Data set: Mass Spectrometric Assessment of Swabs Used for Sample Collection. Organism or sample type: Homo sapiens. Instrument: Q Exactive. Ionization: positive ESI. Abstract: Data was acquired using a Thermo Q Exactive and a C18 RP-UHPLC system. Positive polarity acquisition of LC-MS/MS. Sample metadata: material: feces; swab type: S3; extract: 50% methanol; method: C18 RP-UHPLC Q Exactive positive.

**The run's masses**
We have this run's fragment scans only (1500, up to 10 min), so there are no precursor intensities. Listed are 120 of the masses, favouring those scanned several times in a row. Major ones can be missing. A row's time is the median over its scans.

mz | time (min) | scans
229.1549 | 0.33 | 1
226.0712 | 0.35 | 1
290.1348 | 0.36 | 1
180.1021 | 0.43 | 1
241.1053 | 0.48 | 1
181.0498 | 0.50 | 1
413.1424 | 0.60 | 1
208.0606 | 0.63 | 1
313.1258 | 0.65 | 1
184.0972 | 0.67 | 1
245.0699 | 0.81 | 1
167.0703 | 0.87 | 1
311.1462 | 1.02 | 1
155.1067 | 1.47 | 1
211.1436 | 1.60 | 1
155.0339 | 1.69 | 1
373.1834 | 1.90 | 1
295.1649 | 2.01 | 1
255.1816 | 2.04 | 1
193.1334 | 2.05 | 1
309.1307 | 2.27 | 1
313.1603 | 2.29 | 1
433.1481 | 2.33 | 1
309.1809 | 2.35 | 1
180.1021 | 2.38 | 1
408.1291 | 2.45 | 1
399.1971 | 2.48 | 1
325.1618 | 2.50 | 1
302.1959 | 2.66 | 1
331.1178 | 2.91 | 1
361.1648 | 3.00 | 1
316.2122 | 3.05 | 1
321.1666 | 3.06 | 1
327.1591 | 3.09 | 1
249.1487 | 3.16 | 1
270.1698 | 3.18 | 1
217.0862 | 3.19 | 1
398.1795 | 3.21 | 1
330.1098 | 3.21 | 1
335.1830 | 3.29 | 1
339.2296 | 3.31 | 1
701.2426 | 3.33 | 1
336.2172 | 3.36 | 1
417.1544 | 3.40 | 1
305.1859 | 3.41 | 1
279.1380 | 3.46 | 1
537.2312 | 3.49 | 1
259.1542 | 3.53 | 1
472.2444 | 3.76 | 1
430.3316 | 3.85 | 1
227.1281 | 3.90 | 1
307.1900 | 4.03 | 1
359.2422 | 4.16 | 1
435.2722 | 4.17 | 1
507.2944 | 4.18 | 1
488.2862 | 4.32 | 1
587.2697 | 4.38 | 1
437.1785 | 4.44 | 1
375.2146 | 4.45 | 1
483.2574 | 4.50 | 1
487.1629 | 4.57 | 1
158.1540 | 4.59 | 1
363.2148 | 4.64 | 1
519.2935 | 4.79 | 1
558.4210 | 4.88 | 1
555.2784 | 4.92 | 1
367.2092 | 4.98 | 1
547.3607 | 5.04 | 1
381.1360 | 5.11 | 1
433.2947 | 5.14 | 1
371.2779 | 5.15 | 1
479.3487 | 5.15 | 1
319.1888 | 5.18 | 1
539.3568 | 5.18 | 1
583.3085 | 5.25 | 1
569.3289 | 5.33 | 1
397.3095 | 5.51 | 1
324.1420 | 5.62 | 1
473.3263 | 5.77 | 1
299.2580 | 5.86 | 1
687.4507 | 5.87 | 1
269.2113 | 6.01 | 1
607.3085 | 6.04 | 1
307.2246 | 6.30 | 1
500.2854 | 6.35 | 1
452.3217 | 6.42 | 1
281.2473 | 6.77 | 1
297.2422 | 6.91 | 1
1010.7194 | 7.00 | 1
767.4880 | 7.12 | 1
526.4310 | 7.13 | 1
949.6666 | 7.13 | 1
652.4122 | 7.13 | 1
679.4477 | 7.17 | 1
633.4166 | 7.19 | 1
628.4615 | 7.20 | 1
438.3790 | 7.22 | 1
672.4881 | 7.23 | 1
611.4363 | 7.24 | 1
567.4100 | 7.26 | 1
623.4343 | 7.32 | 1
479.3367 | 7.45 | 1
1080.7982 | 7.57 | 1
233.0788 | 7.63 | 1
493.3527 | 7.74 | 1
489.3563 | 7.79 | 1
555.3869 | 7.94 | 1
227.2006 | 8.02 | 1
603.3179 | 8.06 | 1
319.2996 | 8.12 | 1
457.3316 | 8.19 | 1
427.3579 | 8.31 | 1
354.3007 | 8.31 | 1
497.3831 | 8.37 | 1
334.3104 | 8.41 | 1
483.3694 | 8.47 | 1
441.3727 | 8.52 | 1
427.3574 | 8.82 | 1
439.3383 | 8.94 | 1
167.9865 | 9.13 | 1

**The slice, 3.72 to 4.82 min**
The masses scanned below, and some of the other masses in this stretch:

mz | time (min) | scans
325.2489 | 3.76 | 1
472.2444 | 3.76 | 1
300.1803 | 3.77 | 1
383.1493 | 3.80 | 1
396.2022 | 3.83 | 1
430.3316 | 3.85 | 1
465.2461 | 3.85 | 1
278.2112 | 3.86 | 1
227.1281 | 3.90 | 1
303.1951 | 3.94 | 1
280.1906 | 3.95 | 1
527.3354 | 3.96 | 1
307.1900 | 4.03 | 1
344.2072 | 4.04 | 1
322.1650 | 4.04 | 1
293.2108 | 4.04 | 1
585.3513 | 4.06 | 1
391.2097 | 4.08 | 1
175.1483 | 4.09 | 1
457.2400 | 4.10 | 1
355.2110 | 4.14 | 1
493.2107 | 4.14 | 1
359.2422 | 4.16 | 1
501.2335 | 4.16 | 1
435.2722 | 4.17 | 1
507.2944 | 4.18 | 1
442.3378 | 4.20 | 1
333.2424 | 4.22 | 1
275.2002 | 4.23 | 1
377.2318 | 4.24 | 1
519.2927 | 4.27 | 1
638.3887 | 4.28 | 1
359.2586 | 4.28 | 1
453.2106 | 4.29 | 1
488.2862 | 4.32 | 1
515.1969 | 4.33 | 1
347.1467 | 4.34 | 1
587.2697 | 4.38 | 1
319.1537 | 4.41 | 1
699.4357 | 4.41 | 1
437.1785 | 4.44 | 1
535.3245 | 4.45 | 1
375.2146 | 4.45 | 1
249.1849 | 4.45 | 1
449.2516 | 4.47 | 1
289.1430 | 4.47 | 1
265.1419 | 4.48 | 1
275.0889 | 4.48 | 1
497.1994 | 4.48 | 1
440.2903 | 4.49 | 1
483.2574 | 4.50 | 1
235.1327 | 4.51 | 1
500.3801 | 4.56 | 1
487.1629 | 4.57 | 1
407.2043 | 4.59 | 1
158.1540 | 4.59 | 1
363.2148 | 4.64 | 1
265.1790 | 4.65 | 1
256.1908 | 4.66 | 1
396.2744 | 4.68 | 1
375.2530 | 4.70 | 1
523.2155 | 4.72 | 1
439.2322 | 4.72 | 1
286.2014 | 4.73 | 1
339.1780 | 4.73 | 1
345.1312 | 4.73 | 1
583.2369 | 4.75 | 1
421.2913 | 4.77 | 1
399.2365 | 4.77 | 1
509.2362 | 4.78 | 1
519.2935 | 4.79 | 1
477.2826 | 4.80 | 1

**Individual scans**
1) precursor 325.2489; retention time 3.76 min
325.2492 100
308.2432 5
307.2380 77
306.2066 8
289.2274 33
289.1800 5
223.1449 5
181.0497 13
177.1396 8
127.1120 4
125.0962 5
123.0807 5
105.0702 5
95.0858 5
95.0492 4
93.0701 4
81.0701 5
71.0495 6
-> C18H33N2O3+; most likely C18H32N2O3 as [M+H]+. No structure assigned. Confidence 0.75.
Fragment ions: m/z 71.0495 C4H7O+ | m/z 81.0701 C6H9+ | m/z 93.0701 C7H9+ | m/z 95.0492 C6H7O+ | m/z 95.0858 C7H11+ | m/z 105.0702 C8H9+ | m/z 123.0807 C8H11O+ | m/z 125.0962 C8H13O+ | m/z 127.1120 C8H15O+ | m/z 177.1396 C11H17N2+ | m/z 223.1449 C12H19N2O2+ | m/z 289.2274 C18H29N2O+ (loss of 2 H2O) | m/z 307.2380 C18H31N2O2+ (loss of H2O) | m/z 325.2492 precursor

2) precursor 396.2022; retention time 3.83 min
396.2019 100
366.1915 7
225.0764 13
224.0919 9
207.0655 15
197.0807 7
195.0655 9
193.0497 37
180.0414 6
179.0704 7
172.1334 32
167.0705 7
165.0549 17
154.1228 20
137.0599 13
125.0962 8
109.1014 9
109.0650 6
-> Formula only (level 4): C20H29NO7, [M+H]+.
Fragment ions: m/z 109.0650 C7H9O+ | m/z 109.1014 C8H13+ | m/z 125.0962 C8H13O+ | m/z 137.0599 C8H9O2+ | m/z 154.1228 C9H16NO+ | m/z 165.0549 C9H9O3+ | m/z 167.0705 C9H11O3+ | m/z 172.1334 C9H18NO2+ | m/z 179.0704 C10H11O3+ | m/z 180.0414 C9H8O4+• | m/z 193.0497 C10H9O4+ | m/z 195.0655 C10H11O4+ | m/z 197.0807 C10H13O4+ | m/z 207.0655 C11H11O4+ | m/z 224.0919 C11H14NO4+ | m/z 225.0764 C11H13O5+ | m/z 366.1915 C19H28NO6+ (loss of CH2O) | m/z 396.2019 precursor

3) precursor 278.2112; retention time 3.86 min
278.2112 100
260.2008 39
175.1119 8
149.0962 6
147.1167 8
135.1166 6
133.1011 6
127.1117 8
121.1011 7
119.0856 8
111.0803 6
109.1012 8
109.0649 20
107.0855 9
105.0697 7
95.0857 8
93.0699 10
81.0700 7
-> Composition C17H28NO2+; not identified further. Confidence 0.99.
Fragment ions: m/z 81.0700 C6H9+ | m/z 93.0699 C7H9+ | m/z 95.0857 C7H11+ | m/z 105.0697 C8H9+ | m/z 107.0855 C8H11+ | m/z 109.0649 C7H9O+ | m/z 109.1012 C8H13+ | m/z 111.0803 C7H11O+ | m/z 119.0856 C9H11+ | m/z 121.1011 C9H13+ | m/z 127.1117 C8H15O+ | m/z 133.1011 C10H13+ | m/z 135.1166 C10H15+ | m/z 147.1167 C11H15+ | m/z 149.0962 C10H13O+ | m/z 175.1119 C12H15O+ | m/z 260.2008 C17H26NO+ (loss of H2O) | m/z 278.2112 precursor

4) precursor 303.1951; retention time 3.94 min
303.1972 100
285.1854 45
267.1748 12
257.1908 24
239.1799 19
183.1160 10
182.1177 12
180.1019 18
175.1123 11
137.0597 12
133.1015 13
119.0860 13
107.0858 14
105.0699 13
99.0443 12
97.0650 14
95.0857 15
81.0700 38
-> Level 4: C19H27O3+.
Fragment ions: m/z 81.0700 C6H9+ | m/z 95.0857 C7H11+ | m/z 97.0650 C6H9O+ | m/z 99.0443 C5H7O2+ | m/z 105.0699 C8H9+ | m/z 107.0858 C8H11+ | m/z 119.0860 C9H11+ | m/z 133.1015 C10H13+ | m/z 137.0597 C8H9O2+ | m/z 175.1123 C12H15O+ | m/z 239.1799 C18H23+ (loss of CH2O2 + H2O) | m/z 257.1908 C18H25O+ (loss of CH2O2) | m/z 267.1748 C19H23O+ (loss of 2 H2O) | m/z 285.1854 C19H25O2+ (loss of H2O) | m/z 303.1972 precursor

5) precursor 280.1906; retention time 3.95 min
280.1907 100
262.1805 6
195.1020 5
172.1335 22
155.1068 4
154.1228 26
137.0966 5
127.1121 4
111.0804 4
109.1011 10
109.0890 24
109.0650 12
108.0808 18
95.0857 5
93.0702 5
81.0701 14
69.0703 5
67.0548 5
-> Composition C16H26NO3+; not identified further. Confidence 0.99.
Fragment ions: m/z 67.0548 C5H7+ | m/z 69.0703 C5H9+ | m/z 81.0701 C6H9+ | m/z 93.0702 C7H9+ | m/z 95.0857 C7H11+ | m/z 108.0808 C7H10N+ | m/z 109.0650 C7H9O+ | m/z 109.1011 C8H13+ | m/z 111.0804 C7H11O+ | m/z 127.1121 C8H15O+ | m/z 137.0966 C9H13O+ | m/z 154.1228 C9H16NO+ | m/z 155.1068 C9H15O2+ | m/z 172.1335 C9H18NO2+ | m/z 195.1020 C11H15O3+ (loss of C5H11N) | m/z 262.1805 C16H24NO2+ (loss of H2O) | m/z 280.1907 precursor

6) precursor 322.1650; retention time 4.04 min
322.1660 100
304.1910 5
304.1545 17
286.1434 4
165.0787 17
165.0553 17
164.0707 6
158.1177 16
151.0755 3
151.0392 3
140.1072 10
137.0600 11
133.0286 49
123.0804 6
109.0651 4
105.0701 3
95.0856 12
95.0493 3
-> C17H24NO5+; most likely C17H23NO5 as [M+H]+. No structure assigned. Confidence 0.82.
Fragment ions: m/z 95.0493 C6H7O+ | m/z 95.0856 C7H11+ | m/z 105.0701 C8H9+ | m/z 109.0651 C7H9O+ | m/z 123.0804 C8H11O+ | m/z 133.0286 C8H5O2+ | m/z 137.0600 C8H9O2+ | m/z 140.1072 C8H14NO+ | m/z 151.0392 C8H7O3+ | m/z 151.0755 C9H11O2+ | m/z 158.1177 C8H16NO2+ | m/z 164.0707 C9H10NO2+ | m/z 165.0553 C9H9O3+ | m/z 165.0787 C9H11NO2+• | m/z 286.1434 C17H20NO3+ (loss of 2 H2O) | m/z 304.1545 C17H22NO4+ (loss of H2O) | m/z 322.1660 precursor

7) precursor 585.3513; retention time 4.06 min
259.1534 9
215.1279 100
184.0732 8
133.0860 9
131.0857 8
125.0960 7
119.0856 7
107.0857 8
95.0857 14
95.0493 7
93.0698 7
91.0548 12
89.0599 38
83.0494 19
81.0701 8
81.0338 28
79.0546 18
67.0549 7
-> Low-mass fragments fit 133.0860 C6H13O3+, 131.0857 C10H11+, 125.0960 C8H13O+, 119.0856 C9H11+, 107.0857 C8H11+, 95.0857 C7H11+, 95.0493 C6H7O+, 93.0698 C7H9+, 91.0548 C7H7+, 89.0599 C4H9O2+, 83.0494 C5H7O+, 81.0701 C6H9+, 81.0338 C5H5O+, 79.0546 C6H7+, 67.0549 C5H7+. Commonly read as 89.0599 (polyethylene glycol unit), though other structures fit.

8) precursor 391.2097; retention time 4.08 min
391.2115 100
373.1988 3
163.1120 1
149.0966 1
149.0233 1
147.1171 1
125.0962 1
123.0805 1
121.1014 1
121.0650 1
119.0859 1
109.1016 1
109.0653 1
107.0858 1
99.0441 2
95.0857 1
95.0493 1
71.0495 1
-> C20H32NaO6+; most likely C20H32O6 as [M+Na]+. No structure assigned. Confidence 0.94.
Fragment ions: m/z 71.0495 C4H7O+ | m/z 95.0493 C6H7O+ | m/z 95.0857 C7H11+ | m/z 99.0441 C5H7O2+ | m/z 107.0858 C8H11+ | m/z 109.0653 C7H9O+ | m/z 109.1016 C8H13+ | m/z 119.0859 C9H11+ | m/z 121.0650 C8H9O+ | m/z 121.1014 C9H13+ | m/z 123.0805 C8H11O+ | m/z 125.0962 C8H13O+ | m/z 147.1171 C11H15+ | m/z 149.0233 C8H5O3+ | m/z 149.0966 C10H13O+ | m/z 163.1120 C11H15O+ | m/z 373.1988 C20H30NaO5+ (loss of H2O) | m/z 391.2115 precursor

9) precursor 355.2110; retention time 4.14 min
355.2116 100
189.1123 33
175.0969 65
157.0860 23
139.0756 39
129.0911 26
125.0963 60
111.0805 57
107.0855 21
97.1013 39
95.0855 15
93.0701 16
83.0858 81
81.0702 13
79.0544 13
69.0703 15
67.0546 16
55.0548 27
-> Tentative composition C19H31O6+. Confidence 0.88.
Fragment ions: m/z 55.0548 C4H7+ | m/z 67.0546 C5H7+ | m/z 69.0703 C5H9+ | m/z 79.0544 C6H7+ | m/z 81.0702 C6H9+ | m/z 83.0858 C6H11+ | m/z 93.0701 C7H9+ | m/z 95.0855 C7H11+ | m/z 97.1013 C7H13+ | m/z 107.0855 C8H11+ | m/z 111.0805 C7H11O+ | m/z 125.0963 C8H13O+ | m/z 129.0911 C7H13O2+ | m/z 139.0756 C8H11O2+ | m/z 157.0860 C8H13O3+ | m/z 175.0969 C8H15O4+ | m/z 189.1123 C9H17O4+ | m/z 355.2116 precursor

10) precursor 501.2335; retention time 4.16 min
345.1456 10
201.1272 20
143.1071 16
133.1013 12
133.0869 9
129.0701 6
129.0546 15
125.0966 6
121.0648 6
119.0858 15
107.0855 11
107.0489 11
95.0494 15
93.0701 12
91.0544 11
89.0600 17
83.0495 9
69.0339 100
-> Level 4: C24H37O11+.
Fragment ions: m/z 69.0339 C4H5O+ | m/z 83.0495 C5H7O+ | m/z 89.0600 C4H9O2+ | m/z 91.0544 C7H7+ | m/z 93.0701 C7H9+ | m/z 95.0494 C6H7O+ | m/z 107.0489 C7H7O+ | m/z 107.0855 C8H11+ | m/z 119.0858 C9H11+ | m/z 121.0648 C8H9O+ | m/z 125.0966 C8H13O+ | m/z 129.0546 C6H9O3+ | m/z 129.0701 C10H9+ | m/z 133.0869 C6H13O3+ | m/z 133.1013 C10H13+ | m/z 143.1071 C8H15O2+ | m/z 201.1272 C14H17O+

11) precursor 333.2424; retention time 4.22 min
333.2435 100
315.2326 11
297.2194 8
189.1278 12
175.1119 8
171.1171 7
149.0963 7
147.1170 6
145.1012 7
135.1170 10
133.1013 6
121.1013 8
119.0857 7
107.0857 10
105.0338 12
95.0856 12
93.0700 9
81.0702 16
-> C21H33O3+; most likely C21H32O3 as [M+H]+. No structure assigned. Confidence 0.85.
Structure candidates for C21H32O3 [M+H]+, most likely first: Alfaxalone, CC(=O)C1CCC2C3CCC4CC(O)CCC4(C)C3C(=O)CC12C, p=0.43 | CC(O)C1CCC2C3C(=O)C=C4CC(O)CCC4(C)C3CCC12C, p=0.14 | CC(=O)C1=CC(O)C2C3CCC4CC(O)CCC4(C)C3CCC12C, p=0.07 | 5beta-dihydrodeoxycorticosterone, CC12CCC(=O)CC1CCC1C2CCC2(C)C(C(=O)CO)CCC12, p=0.07 | something else, p=0.29
Fragment ions: m/z 81.0702 C6H9+ | m/z 93.0700 C7H9+ | m/z 95.0856 C7H11+ | m/z 105.0338 C7H5O+ | m/z 107.0857 C8H11+ | m/z 119.0857 C9H11+ | m/z 121.1013 C9H13+ | m/z 133.1013 C10H13+ | m/z 135.1170 C10H15+ | m/z 145.1012 C11H13+ | m/z 147.1170 C11H15+ | m/z 149.0963 C10H13O+ | m/z 171.1171 C13H15+ | m/z 175.1119 C12H15O+ | m/z 189.1278 C13H17O+ | m/z 315.2326 C21H31O2+ (loss of H2O) | m/z 333.2435 precursor

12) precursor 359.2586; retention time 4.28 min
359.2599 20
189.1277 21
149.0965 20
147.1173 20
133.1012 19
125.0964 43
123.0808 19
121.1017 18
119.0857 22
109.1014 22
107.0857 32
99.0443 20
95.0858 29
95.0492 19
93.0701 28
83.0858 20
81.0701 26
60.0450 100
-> Tentative composition C23H35O3+. Confidence 0.78.
Fragment ions: m/z 81.0701 C6H9+ | m/z 83.0858 C6H11+ | m/z 93.0701 C7H9+ | m/z 95.0492 C6H7O+ | m/z 95.0858 C7H11+ | m/z 99.0443 C5H7O2+ | m/z 107.0857 C8H11+ | m/z 109.1014 C8H13+ | m/z 119.0857 C9H11+ | m/z 121.1017 C9H13+ | m/z 123.0808 C8H11O+ | m/z 125.0964 C8H13O+ | m/z 133.1012 C10H13+ | m/z 147.1173 C11H15+ | m/z 149.0965 C10H13O+ | m/z 189.1277 C13H17O+ | m/z 359.2599 precursor

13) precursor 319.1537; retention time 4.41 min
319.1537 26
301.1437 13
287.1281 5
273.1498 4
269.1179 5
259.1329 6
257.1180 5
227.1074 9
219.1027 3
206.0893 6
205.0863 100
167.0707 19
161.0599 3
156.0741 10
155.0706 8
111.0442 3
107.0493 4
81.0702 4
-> Composition C18H23O5+; not identified further. Confidence 1.00.
Fragment ions: m/z 81.0702 C6H9+ | m/z 107.0493 C7H7O+ | m/z 155.0706 C8H11O3+ | m/z 167.0707 C9H11O3+ | m/z 205.0863 C12H13O3+ | m/z 227.1074 C15H15O2+ (loss of C3H8O3) | m/z 257.1180 C16H17O3+ (loss of C2H6O2) | m/z 259.1329 C16H19O3+ (loss of C2H4O2) | m/z 269.1179 C17H17O3+ | m/z 273.1498 C17H21O3+ (loss of CH2O2) | m/z 287.1281 C17H19O4+ (loss of CH4O) | m/z 301.1437 C18H21O4+ (loss of H2O) | m/z 319.1537 precursor

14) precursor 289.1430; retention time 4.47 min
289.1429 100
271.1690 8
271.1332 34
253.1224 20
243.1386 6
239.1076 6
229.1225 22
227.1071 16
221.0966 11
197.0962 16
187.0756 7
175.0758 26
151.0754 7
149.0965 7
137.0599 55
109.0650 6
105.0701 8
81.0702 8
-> Tentative composition C17H21O4+. Confidence 0.81.
Fragment ions: m/z 81.0702 C6H9+ | m/z 105.0701 C8H9+ | m/z 109.0650 C7H9O+ | m/z 137.0599 C8H9O2+ | m/z 149.0965 C10H13O+ | m/z 151.0754 C9H11O2+ | m/z 175.0758 C11H11O2+ | m/z 187.0756 C12H11O2+ | m/z 197.0962 C14H13O+ (loss of C3H8O3) | m/z 221.0966 C16H13O+ | m/z 227.1071 C15H15O2+ (loss of C2H6O2) | m/z 229.1225 C15H17O2+ (loss of C2H4O2) | m/z 239.1076 C16H15O2+ | m/z 243.1386 C16H19O2+ (loss of CH2O2) | m/z 253.1224 C17H17O2+ (loss of 2 H2O) | m/z 271.1332 C17H19O3+ (loss of H2O) | m/z 289.1429 precursor

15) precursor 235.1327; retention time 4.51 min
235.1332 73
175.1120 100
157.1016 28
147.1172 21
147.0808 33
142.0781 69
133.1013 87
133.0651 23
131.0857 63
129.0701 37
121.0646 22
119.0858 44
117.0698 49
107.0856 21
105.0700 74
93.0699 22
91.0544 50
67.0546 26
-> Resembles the [M+H]+ spectrum of Eremofortin B (CC(C)=C1CC2(C)C(=CC1=O)C1OC1C(O)C2C, m/z 249.1485); the precursor differs by -CH2. 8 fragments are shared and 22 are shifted. Formula C14H18O3, [M+H]+. The link is tentative.
Fragment ions: m/z 67.0546 C5H7+ | m/z 91.0544 C7H7+ | m/z 93.0699 C7H9+ | m/z 105.0700 C8H9+ | m/z 107.0856 C8H11+ | m/z 117.0698 C9H9+ | m/z 119.0858 C9H11+ | m/z 121.0646 C8H9O+ | m/z 129.0701 C10H9+ | m/z 131.0857 C10H11+ | m/z 133.0651 C9H9O+ | m/z 133.1013 C10H13+ | m/z 142.0781 C11H10+• | m/z 147.0808 C10H11O+ (loss of C4H8O2) | m/z 147.1172 C11H15+ (loss of C3H4O3) | m/z 157.1016 C12H13+ (loss of C2H6O3) | m/z 175.1120 C12H15O+ (loss of C2H4O2) | m/z 235.1332 precursor

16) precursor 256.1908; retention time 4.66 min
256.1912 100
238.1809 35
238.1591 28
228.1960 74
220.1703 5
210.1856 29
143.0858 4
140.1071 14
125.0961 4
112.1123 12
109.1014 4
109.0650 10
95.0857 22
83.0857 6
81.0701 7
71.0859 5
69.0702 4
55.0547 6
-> Composition C14H26NO3+; not identified further. Confidence 0.96.
Fragment ions: m/z 55.0547 C4H7+ | m/z 69.0702 C5H9+ | m/z 71.0859 C5H11+ | m/z 81.0701 C6H9+ | m/z 83.0857 C6H11+ | m/z 95.0857 C7H11+ | m/z 109.0650 C7H9O+ | m/z 109.1014 C8H13+ | m/z 112.1123 C7H14N+ | m/z 125.0961 C8H13O+ | m/z 140.1071 C8H14NO+ | m/z 143.0858 C11H11+ | m/z 210.1856 C13H24NO+ (loss of CH2O2) | m/z 220.1703 C14H22NO+ (loss of 2 H2O) | m/z 228.1960 C13H26NO2+ (loss of CO) | m/z 238.1809 C14H24NO2+ (loss of H2O) | m/z 256.1912 precursor

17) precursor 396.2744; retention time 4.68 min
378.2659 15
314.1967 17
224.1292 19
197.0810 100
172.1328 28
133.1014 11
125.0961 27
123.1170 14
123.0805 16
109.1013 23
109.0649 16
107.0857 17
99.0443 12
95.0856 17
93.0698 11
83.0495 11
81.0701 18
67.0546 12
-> Composition C22H38NO5+; not identified further. Confidence 0.99.
Fragment ions: m/z 67.0546 C5H7+ | m/z 81.0701 C6H9+ | m/z 83.0495 C5H7O+ | m/z 93.0698 C7H9+ | m/z 95.0856 C7H11+ | m/z 99.0443 C5H7O2+ | m/z 107.0857 C8H11+ | m/z 109.0649 C7H9O+ | m/z 109.1013 C8H13+ | m/z 123.0805 C8H11O+ | m/z 123.1170 C9H15+ | m/z 125.0961 C8H13O+ | m/z 133.1014 C10H13+ | m/z 172.1328 C9H18NO2+ | m/z 197.0810 C10H13O4+ | m/z 224.1292 C12H18NO3+ | m/z 314.1967 C16H28NO5+ (loss of C6H10) | m/z 378.2659 C22H36NO4+ (loss of H2O)

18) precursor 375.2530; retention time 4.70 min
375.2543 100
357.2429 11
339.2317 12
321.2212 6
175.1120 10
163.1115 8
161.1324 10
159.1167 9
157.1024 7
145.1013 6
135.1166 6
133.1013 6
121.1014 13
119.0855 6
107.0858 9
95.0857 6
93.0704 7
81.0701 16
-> Level 3: related to the [M+H]+ ion of a known compound, CC(CCC(=O)O)C1CCC2C3CC(=O)C4CC(O)CCC4(C)C3CCC12C, with -CH4 (-16.0313 Da). 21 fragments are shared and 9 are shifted. Ion C23H35O4+, neutral C23H34O4. Treat the relationship as a lead only.
Fragment ions: m/z 81.0701 C6H9+ | m/z 93.0704 C7H9+ | m/z 95.0857 C7H11+ | m/z 107.0858 C8H11+ | m/z 119.0855 C9H11+ | m/z 121.1014 C9H13+ | m/z 133.1013 C10H13+ | m/z 135.1166 C10H15+ | m/z 145.1013 C11H13+ | m/z 157.1024 C12H13+ | m/z 159.1167 C12H15+ | m/z 161.1324 C12H17+ | m/z 163.1115 C11H15O+ | m/z 175.1120 C12H15O+ | m/z 321.2212 C23H29O+ (loss of 3 H2O) | m/z 339.2317 C23H31O2+ (loss of 2 H2O) | m/z 357.2429 C23H33O3+ (loss of H2O) | m/z 375.2543 precursor

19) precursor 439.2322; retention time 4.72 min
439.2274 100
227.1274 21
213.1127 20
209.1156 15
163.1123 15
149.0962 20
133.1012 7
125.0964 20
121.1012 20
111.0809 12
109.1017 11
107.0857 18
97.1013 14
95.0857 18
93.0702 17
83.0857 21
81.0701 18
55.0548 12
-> Tentative formulas, best first: C23H35O8+ 0.83. Under C23H35O8+: assigned ions: 227.1274 C12H19O4+, 213.1127 C11H17O4+, 163.1123 C11H15O+, 149.0962 C10H13O+, 133.1012 C10H13+, 125.0964 C8H13O+, 121.1012 C9H13+, 111.0809 C7H11O+, 109.1017 C8H13+, 107.0857 C8H11+, 97.1013 C7H13+, 95.0857 C7H11+, 93.0702 C7H9+, 83.0857 C6H11+, 81.0701 C6H9+, 55.0548 C4H7+.

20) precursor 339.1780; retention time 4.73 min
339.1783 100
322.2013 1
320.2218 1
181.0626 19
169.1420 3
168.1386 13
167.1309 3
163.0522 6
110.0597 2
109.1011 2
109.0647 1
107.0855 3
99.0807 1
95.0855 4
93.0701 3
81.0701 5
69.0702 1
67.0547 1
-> Low-mass fragments fit 168.1386 C10H18NO+, 109.1011 C8H13+, 109.0647 C7H9O+, 107.0855 C8H11+, 99.0807 C6H11O+, 95.0855 C7H11+, 93.0701 C7H9+, 81.0701 C6H9+, 69.0702 C5H9+, 67.0547 C5H7+.

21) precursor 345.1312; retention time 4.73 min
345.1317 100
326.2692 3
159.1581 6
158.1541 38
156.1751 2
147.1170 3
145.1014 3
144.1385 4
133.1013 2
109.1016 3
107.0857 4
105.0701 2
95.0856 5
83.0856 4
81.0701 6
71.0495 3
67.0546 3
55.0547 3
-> Low-mass fragments fit 158.1541 C9H20NO+, 147.1170 C11H15+, 145.1014 C11H13+, 144.1385 C8H18NO+, 109.1016 C8H13+, 107.0857 C8H11+, 95.0856 C7H11+, 83.0856 C6H11+, 81.0701 C6H9+, 71.0495 C4H7O+, 67.0546 C5H7+, 55.0547 C4H7+.

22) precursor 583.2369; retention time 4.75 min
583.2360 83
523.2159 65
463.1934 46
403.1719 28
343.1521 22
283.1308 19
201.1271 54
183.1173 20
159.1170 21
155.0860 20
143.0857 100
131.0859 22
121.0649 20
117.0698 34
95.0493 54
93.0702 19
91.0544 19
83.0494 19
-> Tentative composition C26H40NaO13+. Confidence 0.74.
Fragment ions: m/z 83.0494 C5H7O+ | m/z 91.0544 C7H7+ | m/z 93.0702 C7H9+ | m/z 95.0493 C6H7O+ | m/z 117.0698 C9H9+ | m/z 121.0649 C8H9O+ | m/z 131.0859 C10H11+ | m/z 143.0857 C11H11+ | m/z 155.0860 C12H11+ | m/z 159.1170 C12H15+ | m/z 183.1173 C14H15+ | m/z 201.1271 C14H17O+ | m/z 283.1308 C16H20NaO3+ | m/z 343.1521 C18H24NaO5+ | m/z 403.1719 C20H28NaO7+ | m/z 463.1934 C22H32NaO9+ | m/z 523.2159 C24H36NaO11+ (loss of C2H4O2) | m/z 583.2360 precursor

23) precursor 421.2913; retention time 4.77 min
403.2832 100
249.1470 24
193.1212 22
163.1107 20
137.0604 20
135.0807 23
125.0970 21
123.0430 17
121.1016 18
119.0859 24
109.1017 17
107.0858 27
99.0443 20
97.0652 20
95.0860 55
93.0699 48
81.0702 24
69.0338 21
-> Tentative formulas, best first: C23H42NaO5+ 0.08. Low-mass fragments fit 137.0604 C8H9O2+, 135.0807 C9H11O+, 121.1016 C9H13+, 119.0859 C9H11+, 109.1017 C8H13+, 107.0858 C8H11+, 99.0443 C5H7O2+, 97.0652 C6H9O+, 95.0860 C7H11+, 93.0699 C7H9+, 81.0702 C6H9+, 69.0338 C4H5O+.

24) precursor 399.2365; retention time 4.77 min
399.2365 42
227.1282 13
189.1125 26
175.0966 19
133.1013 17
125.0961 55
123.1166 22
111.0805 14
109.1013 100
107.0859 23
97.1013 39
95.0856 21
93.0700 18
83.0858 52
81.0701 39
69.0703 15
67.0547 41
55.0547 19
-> Composition C21H35O7+; not identified further. Confidence 0.94.
Fragment ions: m/z 55.0547 C4H7+ | m/z 67.0547 C5H7+ | m/z 69.0703 C5H9+ | m/z 81.0701 C6H9+ | m/z 83.0858 C6H11+ | m/z 93.0700 C7H9+ | m/z 95.0856 C7H11+ | m/z 97.1013 C7H13+ | m/z 107.0859 C8H11+ | m/z 109.1013 C8H13+ | m/z 111.0805 C7H11O+ | m/z 123.1166 C9H15+ | m/z 125.0961 C8H13O+ | m/z 133.1013 C10H13+ | m/z 175.0966 C8H15O4+ | m/z 189.1125 C9H17O4+ | m/z 227.1282 C12H19O4+ | m/z 399.2365 precursor

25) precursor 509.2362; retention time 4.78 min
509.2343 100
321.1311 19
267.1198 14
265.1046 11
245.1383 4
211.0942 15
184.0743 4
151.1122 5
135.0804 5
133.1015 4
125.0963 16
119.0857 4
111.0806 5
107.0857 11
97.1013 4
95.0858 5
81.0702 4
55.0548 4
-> Low-mass fragments fit 151.1122 C10H15O+, 135.0804 C9H11O+, 133.1015 C10H13+, 125.0963 C8H13O+, 119.0857 C9H11+, 111.0806 C7H11O+, 107.0857 C8H11+, 97.1013 C7H13+, 95.0858 C7H11+, 81.0702 C6H9+, 55.0548 C4H7+.

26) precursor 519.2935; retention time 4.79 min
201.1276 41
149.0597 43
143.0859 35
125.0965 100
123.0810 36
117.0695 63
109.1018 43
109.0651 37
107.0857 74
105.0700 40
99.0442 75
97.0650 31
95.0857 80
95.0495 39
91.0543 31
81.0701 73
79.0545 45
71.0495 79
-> Tentative formulas, best first: C29H43O8+ 0.27. Low-mass fragments fit 143.0859 C11H11+, 125.0965 C8H13O+, 123.0810 C8H11O+, 117.0695 C9H9+, 109.1018 C8H13+, 109.0651 C7H9O+, 107.0857 C8H11+, 105.0700 C8H9+, 99.0442 C5H7O2+, 97.0650 C6H9O+, 95.0857 C7H11+, 95.0495 C6H7O+, 91.0543 C7H7+, 81.0701 C6H9+, 79.0545 C6H7+, 71.0495 C4H7O+. Commonly read as 91.0543 (benzyl or tropylium), though other structures fit.

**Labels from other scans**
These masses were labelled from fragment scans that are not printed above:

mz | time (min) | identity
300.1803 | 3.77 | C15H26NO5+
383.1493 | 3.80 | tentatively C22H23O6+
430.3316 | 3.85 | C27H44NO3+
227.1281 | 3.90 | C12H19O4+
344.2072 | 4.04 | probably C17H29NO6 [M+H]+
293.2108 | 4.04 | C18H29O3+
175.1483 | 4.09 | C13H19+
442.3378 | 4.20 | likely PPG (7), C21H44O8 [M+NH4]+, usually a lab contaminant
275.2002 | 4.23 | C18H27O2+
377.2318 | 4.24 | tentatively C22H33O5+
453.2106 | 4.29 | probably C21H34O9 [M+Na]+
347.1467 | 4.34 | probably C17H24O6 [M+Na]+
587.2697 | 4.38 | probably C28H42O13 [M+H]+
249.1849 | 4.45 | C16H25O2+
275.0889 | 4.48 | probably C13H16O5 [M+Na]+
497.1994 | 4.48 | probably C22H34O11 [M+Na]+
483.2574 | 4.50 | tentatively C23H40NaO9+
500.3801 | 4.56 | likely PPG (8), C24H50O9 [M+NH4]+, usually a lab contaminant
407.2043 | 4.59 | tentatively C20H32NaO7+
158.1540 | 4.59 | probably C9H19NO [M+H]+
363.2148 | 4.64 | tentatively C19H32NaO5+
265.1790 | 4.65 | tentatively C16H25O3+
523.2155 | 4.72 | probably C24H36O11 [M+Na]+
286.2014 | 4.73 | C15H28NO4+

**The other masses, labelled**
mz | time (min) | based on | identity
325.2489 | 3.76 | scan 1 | probably C18H32N2O3 [M+H]+
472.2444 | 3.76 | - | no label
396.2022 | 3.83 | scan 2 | probably C20H29NO7 [M+H]+
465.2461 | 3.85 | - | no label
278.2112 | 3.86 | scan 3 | C17H28NO2+
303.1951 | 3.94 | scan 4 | C19H27O3+
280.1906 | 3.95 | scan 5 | C16H26NO3+
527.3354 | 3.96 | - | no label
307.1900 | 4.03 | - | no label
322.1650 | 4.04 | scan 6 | probably C17H23NO5 [M+H]+
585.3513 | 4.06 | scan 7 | no label
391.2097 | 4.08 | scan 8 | probably C20H32O6 [M+Na]+
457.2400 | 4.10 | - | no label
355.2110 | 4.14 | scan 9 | tentatively C19H31O6+
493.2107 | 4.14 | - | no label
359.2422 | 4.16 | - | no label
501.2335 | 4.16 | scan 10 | C24H37O11+
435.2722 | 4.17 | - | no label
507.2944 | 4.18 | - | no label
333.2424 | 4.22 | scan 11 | probably C21H32O3 [M+H]+
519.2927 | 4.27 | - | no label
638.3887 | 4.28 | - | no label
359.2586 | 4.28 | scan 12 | tentatively C23H35O3+
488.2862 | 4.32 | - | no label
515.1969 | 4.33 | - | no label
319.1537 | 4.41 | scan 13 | C18H23O5+
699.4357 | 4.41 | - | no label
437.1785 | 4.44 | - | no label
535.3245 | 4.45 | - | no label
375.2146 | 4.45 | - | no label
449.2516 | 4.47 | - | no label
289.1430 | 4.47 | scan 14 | tentatively C17H21O4+
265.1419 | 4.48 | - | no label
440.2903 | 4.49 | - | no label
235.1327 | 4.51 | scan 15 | probably C14H18O3 [M+H]+
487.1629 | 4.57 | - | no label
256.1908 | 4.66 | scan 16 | C14H26NO3+
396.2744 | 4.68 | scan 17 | C22H38NO5+
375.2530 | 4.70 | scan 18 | probably C23H34O4 [M+H]+
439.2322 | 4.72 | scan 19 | no label
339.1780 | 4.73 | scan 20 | no label
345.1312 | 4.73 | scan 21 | no label
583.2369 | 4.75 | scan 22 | tentatively C26H40NaO13+
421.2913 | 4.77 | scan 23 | no label
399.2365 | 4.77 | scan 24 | C21H35O7+
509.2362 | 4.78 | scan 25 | no label
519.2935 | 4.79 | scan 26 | no label
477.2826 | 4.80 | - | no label